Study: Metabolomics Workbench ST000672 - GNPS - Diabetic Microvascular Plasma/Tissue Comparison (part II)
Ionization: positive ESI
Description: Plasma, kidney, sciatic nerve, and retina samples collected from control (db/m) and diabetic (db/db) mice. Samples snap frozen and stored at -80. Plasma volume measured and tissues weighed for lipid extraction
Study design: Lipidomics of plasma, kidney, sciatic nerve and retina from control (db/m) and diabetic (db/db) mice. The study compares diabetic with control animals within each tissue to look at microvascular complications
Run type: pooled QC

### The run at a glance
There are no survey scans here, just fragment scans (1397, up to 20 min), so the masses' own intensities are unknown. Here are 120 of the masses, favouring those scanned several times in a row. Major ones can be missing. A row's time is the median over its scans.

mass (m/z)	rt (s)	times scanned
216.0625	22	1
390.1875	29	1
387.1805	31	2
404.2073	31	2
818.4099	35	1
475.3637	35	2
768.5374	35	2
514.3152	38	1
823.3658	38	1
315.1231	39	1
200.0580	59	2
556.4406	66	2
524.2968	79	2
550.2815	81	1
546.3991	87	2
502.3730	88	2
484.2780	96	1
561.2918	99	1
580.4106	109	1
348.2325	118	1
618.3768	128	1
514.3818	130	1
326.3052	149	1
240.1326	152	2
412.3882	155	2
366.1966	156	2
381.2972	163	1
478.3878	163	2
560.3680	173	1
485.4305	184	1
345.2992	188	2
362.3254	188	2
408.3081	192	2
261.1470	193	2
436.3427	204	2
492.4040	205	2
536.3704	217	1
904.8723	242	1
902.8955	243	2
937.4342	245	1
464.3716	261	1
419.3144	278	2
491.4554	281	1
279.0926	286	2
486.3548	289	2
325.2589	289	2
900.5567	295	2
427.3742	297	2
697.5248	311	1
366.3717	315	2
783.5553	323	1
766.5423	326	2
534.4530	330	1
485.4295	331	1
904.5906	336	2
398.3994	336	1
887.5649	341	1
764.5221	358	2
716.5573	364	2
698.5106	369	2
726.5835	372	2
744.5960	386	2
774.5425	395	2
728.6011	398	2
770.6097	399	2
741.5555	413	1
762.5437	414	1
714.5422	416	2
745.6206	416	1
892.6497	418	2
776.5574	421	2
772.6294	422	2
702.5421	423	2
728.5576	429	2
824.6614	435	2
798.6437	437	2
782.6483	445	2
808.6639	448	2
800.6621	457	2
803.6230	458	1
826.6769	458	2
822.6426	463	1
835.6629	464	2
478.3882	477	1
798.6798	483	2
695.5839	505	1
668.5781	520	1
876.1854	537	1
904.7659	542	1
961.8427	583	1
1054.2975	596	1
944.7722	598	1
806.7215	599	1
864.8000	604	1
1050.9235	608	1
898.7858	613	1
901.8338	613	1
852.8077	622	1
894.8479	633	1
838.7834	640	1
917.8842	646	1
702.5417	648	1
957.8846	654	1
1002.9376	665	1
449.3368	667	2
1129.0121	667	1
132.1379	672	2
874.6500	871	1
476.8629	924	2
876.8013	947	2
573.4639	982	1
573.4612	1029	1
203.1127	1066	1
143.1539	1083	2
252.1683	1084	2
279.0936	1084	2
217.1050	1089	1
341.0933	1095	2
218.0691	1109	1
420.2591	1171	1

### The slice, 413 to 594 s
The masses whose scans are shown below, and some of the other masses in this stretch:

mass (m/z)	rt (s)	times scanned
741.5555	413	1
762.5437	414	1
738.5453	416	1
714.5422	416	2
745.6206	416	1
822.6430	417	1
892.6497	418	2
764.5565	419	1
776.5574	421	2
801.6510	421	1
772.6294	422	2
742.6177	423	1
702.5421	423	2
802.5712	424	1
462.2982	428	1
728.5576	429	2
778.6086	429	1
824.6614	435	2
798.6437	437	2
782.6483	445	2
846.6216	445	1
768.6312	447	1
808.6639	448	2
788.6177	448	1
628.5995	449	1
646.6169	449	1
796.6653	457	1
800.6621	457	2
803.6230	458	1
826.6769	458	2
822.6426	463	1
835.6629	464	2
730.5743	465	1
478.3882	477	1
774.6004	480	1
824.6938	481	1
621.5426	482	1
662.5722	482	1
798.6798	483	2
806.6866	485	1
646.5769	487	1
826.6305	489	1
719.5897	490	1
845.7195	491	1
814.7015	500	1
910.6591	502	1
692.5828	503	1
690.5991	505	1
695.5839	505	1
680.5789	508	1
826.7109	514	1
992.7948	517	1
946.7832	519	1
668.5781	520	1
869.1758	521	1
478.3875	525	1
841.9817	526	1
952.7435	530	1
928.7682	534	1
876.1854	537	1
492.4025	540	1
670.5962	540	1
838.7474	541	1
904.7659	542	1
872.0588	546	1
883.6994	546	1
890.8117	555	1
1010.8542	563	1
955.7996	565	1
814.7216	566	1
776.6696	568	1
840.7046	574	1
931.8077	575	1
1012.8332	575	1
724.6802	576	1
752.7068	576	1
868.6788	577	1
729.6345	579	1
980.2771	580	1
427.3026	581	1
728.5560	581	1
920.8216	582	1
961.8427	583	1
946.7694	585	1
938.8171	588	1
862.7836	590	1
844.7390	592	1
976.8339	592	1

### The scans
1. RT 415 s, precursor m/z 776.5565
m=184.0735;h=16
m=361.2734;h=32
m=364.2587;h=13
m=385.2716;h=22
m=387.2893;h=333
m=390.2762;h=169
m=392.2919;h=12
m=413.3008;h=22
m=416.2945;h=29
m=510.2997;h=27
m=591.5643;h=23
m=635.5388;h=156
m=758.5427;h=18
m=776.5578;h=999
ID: C45H79NO7P+; most likely C45H78NO7P as [M+H]+. No structure assigned. Class: Glycerophospholipids.
Peak formulas, by exact mass:
m/z 776.5578 precursor
m/z 758.5427 C45H77NO6P+ (H2O lost)
m/z 635.5388 C43H71O3+
m/z 510.2997 C27H45NO6P+
m/z 413.3008 C20H46O6P+
m/z 387.2893 C25H39O3+
m/z 361.2734 C23H37O3+
m/z 184.0735 C5H15NO4P+

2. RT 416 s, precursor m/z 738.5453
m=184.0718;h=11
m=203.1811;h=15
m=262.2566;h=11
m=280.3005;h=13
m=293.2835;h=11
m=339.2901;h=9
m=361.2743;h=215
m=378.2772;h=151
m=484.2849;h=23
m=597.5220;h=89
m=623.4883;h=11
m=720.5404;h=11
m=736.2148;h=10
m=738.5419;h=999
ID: Ion formula C42H77NO7P+; adduct and structure open. Class: Glycerophospholipids.
Peak formulas, by exact mass:
m/z 738.5419 precursor
m/z 597.5220 C40H69O3+
m/z 484.2849 C25H43NO6P+
m/z 361.2743 C23H37O3+
m/z 339.2901 C21H39O3+
m/z 293.2835 C20H37O+
m/z 280.3005 C19H38N+

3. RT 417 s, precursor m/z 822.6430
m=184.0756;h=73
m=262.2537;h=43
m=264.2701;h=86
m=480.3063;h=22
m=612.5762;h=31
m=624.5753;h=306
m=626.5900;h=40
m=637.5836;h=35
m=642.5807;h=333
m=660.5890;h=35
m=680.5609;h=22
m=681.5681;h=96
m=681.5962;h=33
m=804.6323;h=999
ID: Lipid HexCer 42:4;O3 (C48H87NO9, [M+H]+); chains and positions are not fixed.
Peak formulas, by exact mass:
m/z 804.6323 C48H86NO8+ (H2O lost)
m/z 681.5681 C41H77O7+
m/z 642.5807 C42H76NO3+
m/z 624.5753 C42H74NO2+
m/z 264.2701 C18H34N+
m/z 262.2537 C18H32N+
m/z 184.0756 C12H10NO+

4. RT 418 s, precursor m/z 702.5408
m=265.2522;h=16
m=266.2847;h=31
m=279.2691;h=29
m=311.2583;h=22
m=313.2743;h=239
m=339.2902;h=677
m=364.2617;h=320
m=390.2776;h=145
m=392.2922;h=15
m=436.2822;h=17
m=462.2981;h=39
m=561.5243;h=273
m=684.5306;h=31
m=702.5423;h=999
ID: Ion formula C39H77NO7P+; adduct and structure open.
Peak formulas, by exact mass:
m/z 702.5423 precursor
m/z 684.5306 C39H75NO6P+ (H2O lost)
m/z 561.5243 C37H69O3+
m/z 462.2981 C23H45NO6P+
m/z 390.2776 C20H41NO4P+
m/z 339.2902 C21H39O3+
m/z 313.2743 C19H37O3+
m/z 279.2691 C19H35O+
m/z 266.2847 C18H36N+

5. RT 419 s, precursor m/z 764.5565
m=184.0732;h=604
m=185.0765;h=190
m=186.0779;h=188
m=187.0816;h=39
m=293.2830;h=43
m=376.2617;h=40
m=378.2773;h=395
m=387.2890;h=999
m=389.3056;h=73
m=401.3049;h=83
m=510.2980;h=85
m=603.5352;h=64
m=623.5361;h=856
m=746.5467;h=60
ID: Ion formula C44H79NO7P+; adduct and structure open. Class: Glycerophospholipids.
Peak formulas, by exact mass:
m/z 746.5467 C44H77NO6P+ (H2O lost)
m/z 603.5352 C39H71O4+
m/z 510.2980 C27H45NO6P+
m/z 401.3049 C26H41O3+
m/z 389.3056 C25H41O3+
m/z 387.2890 C25H39O3+
m/z 293.2830 C20H37O+
m/z 184.0732 C5H15NO4P+

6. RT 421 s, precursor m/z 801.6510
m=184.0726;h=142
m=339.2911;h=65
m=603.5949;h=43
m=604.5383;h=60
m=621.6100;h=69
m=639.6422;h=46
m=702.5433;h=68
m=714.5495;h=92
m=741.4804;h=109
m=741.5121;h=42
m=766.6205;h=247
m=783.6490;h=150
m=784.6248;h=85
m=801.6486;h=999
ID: Precursor loses NH3 to 784.6248.

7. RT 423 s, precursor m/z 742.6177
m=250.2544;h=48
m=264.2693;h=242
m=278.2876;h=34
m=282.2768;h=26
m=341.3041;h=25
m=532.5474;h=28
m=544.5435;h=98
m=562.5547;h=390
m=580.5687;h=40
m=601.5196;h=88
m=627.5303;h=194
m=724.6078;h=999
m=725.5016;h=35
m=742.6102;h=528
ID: Precursor loses H2O to 724.6078, C6H12O6 to 562.5547. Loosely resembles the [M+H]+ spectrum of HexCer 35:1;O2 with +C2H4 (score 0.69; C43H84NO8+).

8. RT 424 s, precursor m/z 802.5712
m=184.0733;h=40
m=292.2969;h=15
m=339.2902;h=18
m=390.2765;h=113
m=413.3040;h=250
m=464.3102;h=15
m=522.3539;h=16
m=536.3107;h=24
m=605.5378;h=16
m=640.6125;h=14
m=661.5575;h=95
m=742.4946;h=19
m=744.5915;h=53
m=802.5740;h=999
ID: Ion formula C47H81NO7P+; adduct and structure open. Class: Glycerophospholipids.
Peak formulas, by exact mass:
m/z 802.5740 precursor
m/z 661.5575 C45H73O3+
m/z 536.3107 C29H47NO6P+
m/z 464.3102 C23H47NO6P+
m/z 339.2902 C21H39O3+
m/z 184.0733 C5H15NO4P+

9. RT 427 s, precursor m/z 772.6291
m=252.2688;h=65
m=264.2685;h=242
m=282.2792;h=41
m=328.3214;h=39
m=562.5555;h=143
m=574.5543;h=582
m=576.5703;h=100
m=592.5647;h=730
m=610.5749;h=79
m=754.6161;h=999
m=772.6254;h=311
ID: Ion formula C44H86NO9+; adduct and structure open. Class: Fatty Acyls.
Peak formulas, by exact mass:
m/z 772.6254 precursor
m/z 754.6161 C44H84NO8+ (H2O lost)
m/z 610.5749 C38H76NO4+
m/z 592.5647 C38H74NO3+
m/z 576.5703 C38H74NO2+
m/z 574.5543 C38H72NO2+
m/z 562.5555 C37H72NO2+
m/z 282.2792 C18H36NO+
m/z 264.2685 C18H34N+
m/z 252.2688 C17H34N+

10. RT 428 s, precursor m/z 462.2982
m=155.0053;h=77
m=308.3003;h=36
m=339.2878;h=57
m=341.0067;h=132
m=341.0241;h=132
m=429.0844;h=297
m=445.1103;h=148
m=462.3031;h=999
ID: Likely siloxane background ion.

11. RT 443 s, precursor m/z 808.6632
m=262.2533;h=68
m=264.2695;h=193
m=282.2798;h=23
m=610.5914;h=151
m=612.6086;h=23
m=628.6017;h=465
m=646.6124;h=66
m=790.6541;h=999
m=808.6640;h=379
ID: C48H90NO8+; most likely C48H89NO8 as [M+H]+. No structure assigned. Class: Sphingolipids.
Peak formulas, by exact mass:
m/z 808.6640 precursor
m/z 790.6541 C48H88NO7+ (H2O lost)
m/z 646.6124 C42H80NO3+
m/z 628.6017 C42H78NO2+
m/z 610.5914 C42H76NO+
m/z 264.2695 C18H34N+
m/z 262.2533 C18H32N+

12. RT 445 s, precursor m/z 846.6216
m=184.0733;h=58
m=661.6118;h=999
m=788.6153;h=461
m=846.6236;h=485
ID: Elutes with scan 11, and the two masses fit one molecule, C48H89NO8, as [M+H]+ there and [M+K]+ here. Without that clue: C46H89NO10P+; most likely C46H88NO10P as [M+H]+. No structure assigned.
Peak formulas, by exact mass:
m/z 846.6236 precursor
m/z 788.6153 C44H87NO8P+ (C2H2O2 lost)
m/z 661.6118 C43H81O4+
m/z 184.0733 C5H15NO4P+

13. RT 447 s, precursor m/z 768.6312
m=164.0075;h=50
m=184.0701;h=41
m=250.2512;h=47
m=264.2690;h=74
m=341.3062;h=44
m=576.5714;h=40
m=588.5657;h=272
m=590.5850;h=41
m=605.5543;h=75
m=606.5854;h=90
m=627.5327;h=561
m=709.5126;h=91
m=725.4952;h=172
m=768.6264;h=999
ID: Ion formula C45H86NO8+; adduct and structure open.

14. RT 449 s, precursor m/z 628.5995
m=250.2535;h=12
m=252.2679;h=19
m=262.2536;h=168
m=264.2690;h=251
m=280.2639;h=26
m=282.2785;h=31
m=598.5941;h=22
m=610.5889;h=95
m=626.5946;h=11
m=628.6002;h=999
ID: Ion formula C42H78NO2+; adduct and structure open.
Peak formulas, by exact mass:
m/z 610.5889 C42H76NO+ (H2O lost)
m/z 598.5941 C41H76NO+ (CH2O lost)
m/z 282.2785 C18H36NO+
m/z 280.2639 C18H34NO+
m/z 264.2690 C18H34N+
m/z 262.2536 C18H32N+
m/z 252.2679 C17H34N+
m/z 250.2535 C17H32N+

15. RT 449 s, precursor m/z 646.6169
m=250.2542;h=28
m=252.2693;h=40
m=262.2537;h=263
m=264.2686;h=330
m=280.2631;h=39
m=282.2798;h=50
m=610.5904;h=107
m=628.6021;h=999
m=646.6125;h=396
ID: Lipid Cer 42:3;O2 (C42H79NO3, [M+H]+); chains and positions are not fixed.
Peak formulas, by exact mass:
m/z 646.6125 precursor
m/z 628.6021 C42H78NO2+ (H2O lost)
m/z 610.5904 C42H76NO+ (2 H2O lost)
m/z 282.2798 C18H36NO+
m/z 264.2686 C18H34N+
m/z 262.2537 C18H32N+
m/z 252.2693 C17H34N+

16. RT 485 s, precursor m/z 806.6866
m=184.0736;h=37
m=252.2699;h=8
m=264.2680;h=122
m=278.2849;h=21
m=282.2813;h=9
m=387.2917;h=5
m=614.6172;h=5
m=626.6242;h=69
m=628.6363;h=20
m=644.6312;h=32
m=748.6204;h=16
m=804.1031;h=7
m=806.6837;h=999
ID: Precursor loses C6H10O5 to 644.6312, C6H12O6 to 626.6242.

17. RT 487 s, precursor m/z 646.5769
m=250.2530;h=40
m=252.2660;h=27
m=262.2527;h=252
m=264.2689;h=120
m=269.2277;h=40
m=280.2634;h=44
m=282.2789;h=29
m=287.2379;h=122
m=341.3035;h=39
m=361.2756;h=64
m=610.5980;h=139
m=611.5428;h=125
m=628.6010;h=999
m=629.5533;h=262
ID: Ion formula C41H76NO4+; adduct and structure open.

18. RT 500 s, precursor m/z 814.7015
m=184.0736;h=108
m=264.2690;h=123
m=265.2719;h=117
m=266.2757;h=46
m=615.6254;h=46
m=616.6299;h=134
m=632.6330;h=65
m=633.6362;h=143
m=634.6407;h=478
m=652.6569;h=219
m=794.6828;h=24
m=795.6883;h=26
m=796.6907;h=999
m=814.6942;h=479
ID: Ion formula C48H94NO8+; adduct and structure open. What was isolated is the M+2 isotope of that ion.

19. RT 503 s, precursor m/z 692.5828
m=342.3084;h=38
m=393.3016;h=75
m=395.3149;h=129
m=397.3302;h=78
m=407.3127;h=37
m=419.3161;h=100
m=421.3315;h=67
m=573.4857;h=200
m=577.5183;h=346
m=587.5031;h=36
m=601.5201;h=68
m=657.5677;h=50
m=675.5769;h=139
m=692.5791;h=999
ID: Ion formula probably C42H78NO6+.
Peak formulas, by exact mass:
m/z 692.5791 precursor
m/z 675.5769 C42H77NO5+•
m/z 657.5677 C42H75NO4+•
m/z 601.5201 C39H69O4+ (C3H9NO2 lost)
m/z 587.5031 C38H67O4+
m/z 577.5183 C37H69O4+
m/z 573.4857 C37H65O4+
m/z 421.3315 C26H45O4+
m/z 419.3161 C26H43O4+
m/z 407.3127 C25H43O4+
m/z 397.3302 C24H45O4+
m/z 395.3149 C24H43O4+
m/z 393.3016 C24H41O4+

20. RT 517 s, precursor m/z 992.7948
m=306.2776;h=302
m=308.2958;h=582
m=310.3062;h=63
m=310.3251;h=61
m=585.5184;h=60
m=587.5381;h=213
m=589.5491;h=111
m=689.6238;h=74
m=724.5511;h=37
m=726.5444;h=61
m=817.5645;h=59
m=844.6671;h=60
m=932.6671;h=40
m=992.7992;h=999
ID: C59H111NO8P+; most likely C59H110NO8P as [M+H]+. No structure assigned.
Peak formulas, by exact mass:
m/z 992.7992 precursor
m/z 726.5444 C41H77NO7P+
m/z 587.5381 C39H71O3+
m/z 308.2958 C20H38NO+
m/z 306.2776 C20H36NO+

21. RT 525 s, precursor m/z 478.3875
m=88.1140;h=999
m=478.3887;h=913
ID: Ion formula probably C29H52NO4+.

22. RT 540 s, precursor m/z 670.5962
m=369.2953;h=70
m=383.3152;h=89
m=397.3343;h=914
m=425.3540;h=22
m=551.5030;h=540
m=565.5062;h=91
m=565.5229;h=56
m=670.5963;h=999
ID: Ion formula C40H80NO6+; adduct and structure open.

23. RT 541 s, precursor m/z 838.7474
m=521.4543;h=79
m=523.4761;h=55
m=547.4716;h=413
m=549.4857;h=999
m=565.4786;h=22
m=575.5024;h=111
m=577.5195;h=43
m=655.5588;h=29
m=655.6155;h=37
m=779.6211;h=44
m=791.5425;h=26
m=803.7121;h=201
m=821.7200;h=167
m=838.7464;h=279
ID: C51H100NO7+; most likely C51H96O7 as [M+NH4]+. No structure assigned.
Peak formulas, by exact mass:
m/z 838.7464 precursor
m/z 821.7200 C51H97O7+ (NH3 lost)
m/z 803.7121 C51H95O6+ (H2O + NH3 lost)
m/z 577.5195 C37H69O4+
m/z 549.4857 C35H65O4+
m/z 521.4543 C33H61O4+

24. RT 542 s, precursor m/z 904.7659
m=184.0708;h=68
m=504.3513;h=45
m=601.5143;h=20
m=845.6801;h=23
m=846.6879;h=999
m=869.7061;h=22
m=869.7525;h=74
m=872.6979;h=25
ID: Ion formula probably C55H102NO8+. A better scan would help confirm this.
Peak formulas, by exact mass:
m/z 846.6879 C51H92NO8+ (C4H10 lost)
m/z 504.3513 C26H50NO8+

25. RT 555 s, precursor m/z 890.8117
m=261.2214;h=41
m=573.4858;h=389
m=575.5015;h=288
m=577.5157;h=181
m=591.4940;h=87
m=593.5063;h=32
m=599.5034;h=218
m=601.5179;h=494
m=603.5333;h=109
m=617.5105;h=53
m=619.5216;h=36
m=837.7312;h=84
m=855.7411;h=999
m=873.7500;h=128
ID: Ion formula probably C56H108NO6+. Some main peaks are unassigned, so the spectrum may be mixed.

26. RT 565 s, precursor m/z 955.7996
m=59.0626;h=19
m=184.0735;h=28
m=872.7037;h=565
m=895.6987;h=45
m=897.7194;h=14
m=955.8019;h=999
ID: Ion formula probably C59H107N2O7+. Another ion of the same compound would help confirm this.

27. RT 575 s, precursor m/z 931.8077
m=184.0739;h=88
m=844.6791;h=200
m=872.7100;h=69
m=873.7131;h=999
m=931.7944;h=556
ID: Ion formula C57H107N2O7+; adduct and structure open. Another ion of the same compound would help confirm this. Some main peaks are unassigned, so the spectrum may be mixed.

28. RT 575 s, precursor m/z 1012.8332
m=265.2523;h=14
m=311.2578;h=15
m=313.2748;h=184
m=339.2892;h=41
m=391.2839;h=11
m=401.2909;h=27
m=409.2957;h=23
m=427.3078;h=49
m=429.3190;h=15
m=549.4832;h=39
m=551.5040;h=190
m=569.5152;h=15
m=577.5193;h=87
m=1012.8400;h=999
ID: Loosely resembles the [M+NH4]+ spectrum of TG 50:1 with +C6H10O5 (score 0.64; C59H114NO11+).

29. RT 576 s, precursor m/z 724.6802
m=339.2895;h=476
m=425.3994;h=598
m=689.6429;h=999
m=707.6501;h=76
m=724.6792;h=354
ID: Level 3: DG 18:1_24:0 | C45H86O5 | [M+NH4]+.
Peak formulas, by exact mass:
m/z 724.6792 precursor
m/z 707.6501 C45H87O5+ (NH3 lost)
m/z 689.6429 C45H85O4+ (H2O + NH3 lost)
m/z 425.3994 C27H53O3+
m/z 339.2895 C21H39O3+

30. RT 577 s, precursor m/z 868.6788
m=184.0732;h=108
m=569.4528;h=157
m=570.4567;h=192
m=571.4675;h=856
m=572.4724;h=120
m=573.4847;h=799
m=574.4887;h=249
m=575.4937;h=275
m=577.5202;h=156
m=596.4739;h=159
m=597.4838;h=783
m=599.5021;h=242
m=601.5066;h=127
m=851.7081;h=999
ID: Ion formula probably C50H95NO8P+. The call may need more than this one scan.
Peak formulas, by exact mass:
m/z 599.5021 C39H67O4+
m/z 597.4838 C32H70O7P+
m/z 577.5202 C37H69O4+
m/z 573.4847 C37H65O4+
m/z 569.4528 C30H66O7P+
m/z 184.0732 C5H15NO4P+

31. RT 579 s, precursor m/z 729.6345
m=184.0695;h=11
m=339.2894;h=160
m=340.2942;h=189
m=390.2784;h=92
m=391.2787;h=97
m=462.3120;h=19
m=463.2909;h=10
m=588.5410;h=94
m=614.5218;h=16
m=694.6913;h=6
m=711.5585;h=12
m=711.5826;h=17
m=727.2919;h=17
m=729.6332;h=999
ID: Elutes with scan 29, and together they fit one molecule, C45H86O5, as [M+NH4]+ there and [M+Na]+ here. So this ion is probably C45H86NaO5+.

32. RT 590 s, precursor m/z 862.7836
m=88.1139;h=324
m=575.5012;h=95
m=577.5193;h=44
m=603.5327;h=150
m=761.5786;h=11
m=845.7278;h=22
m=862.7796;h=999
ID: Ion formula C54H104NO6+; adduct and structure open.

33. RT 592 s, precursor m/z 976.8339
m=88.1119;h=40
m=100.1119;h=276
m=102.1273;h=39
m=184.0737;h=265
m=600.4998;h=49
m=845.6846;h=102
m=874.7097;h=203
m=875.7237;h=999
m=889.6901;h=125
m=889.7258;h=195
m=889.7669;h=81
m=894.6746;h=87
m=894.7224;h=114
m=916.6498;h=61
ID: Ion formula probably C63H110NO6+. A better scan would help confirm this.

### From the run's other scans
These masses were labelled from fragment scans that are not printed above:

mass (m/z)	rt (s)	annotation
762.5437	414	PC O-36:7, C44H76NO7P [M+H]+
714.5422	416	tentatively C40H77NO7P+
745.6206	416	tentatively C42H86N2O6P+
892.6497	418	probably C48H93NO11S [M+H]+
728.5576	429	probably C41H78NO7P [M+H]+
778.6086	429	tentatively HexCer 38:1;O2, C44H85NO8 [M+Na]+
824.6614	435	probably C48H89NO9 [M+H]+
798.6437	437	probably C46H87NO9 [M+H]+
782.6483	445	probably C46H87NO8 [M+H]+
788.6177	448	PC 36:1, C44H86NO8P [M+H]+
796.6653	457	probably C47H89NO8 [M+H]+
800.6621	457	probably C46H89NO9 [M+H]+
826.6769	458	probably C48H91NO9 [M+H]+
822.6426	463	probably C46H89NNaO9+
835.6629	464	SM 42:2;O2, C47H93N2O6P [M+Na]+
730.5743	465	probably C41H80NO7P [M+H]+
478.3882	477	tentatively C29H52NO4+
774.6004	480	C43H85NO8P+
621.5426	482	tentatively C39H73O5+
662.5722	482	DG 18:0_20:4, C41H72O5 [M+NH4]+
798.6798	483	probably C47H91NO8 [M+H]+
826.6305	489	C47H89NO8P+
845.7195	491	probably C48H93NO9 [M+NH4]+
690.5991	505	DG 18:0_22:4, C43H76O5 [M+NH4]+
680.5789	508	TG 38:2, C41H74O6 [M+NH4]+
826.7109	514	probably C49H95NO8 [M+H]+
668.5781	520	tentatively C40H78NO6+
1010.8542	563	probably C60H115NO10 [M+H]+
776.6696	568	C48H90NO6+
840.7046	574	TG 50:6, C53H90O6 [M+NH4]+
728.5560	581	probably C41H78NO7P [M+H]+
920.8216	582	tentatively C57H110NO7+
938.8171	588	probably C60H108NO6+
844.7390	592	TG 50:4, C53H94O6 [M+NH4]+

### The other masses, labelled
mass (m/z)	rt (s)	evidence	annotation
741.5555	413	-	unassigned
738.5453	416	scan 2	C42H77NO7P+
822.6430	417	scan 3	HexCer 42:4;O3, C48H87NO9 [M+H]+
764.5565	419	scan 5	C44H79NO7P+
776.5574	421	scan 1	probably C45H78NO7P [M+H]+
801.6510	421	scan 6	unassigned
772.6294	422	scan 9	C44H86NO9+
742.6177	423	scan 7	unassigned
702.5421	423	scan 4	C39H77NO7P+
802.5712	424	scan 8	C47H81NO7P+
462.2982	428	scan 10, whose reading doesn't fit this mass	unassigned
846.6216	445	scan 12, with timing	probably C46H88NO10P [M+H]+, though it may just be [M+K]+ of the molecule that gives 808.6639 (C48H89NO8)
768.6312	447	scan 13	probably C45H86NO8+
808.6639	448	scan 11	probably C48H89NO8 [M+H]+
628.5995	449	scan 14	C42H78NO2+
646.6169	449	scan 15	Cer 42:3;O2, C42H79NO3 [M+H]+
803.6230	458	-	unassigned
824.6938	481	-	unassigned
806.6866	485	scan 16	unassigned
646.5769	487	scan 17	probably C41H76NO4+
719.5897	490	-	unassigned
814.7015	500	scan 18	perhaps an isotope peak of C48H94NO8+
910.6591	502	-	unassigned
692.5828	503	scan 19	tentatively C42H78NO6+
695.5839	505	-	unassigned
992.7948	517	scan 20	probably C59H110NO8P [M+H]+
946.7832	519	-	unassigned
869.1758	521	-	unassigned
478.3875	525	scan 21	tentatively C29H52NO4+
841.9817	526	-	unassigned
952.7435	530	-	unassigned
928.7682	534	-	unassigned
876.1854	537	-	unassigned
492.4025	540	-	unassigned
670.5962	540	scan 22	probably C40H80NO6+
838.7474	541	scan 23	probably C51H96O7 [M+NH4]+
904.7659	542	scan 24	tentatively C55H102NO8+
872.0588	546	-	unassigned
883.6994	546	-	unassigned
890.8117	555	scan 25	tentatively C56H108NO6+ (the spectrum may be mixed)
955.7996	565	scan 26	tentatively C59H107N2O7+
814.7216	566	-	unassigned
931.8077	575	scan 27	probably C57H107N2O7+ (the spectrum may be mixed)
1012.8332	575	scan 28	unassigned
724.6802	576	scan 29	DG 18:1_24:0, C45H86O5 [M+NH4]+
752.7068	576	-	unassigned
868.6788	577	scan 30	tentatively C50H95NO8P+
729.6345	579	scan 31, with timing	probably [M+Na]+ of the molecule that gives 724.6802 (DG 18:1_24:0)
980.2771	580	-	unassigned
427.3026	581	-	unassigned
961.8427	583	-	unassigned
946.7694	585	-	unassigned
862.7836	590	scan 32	probably C54H104NO6+
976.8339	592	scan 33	tentatively C63H110NO6+

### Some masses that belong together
- At 576 s, 2 masses probably come from one molecule, DG 18:1_24:0 (C45H86O5): 724.6802 [M+NH4]+ and 729.6345 [M+Na]+.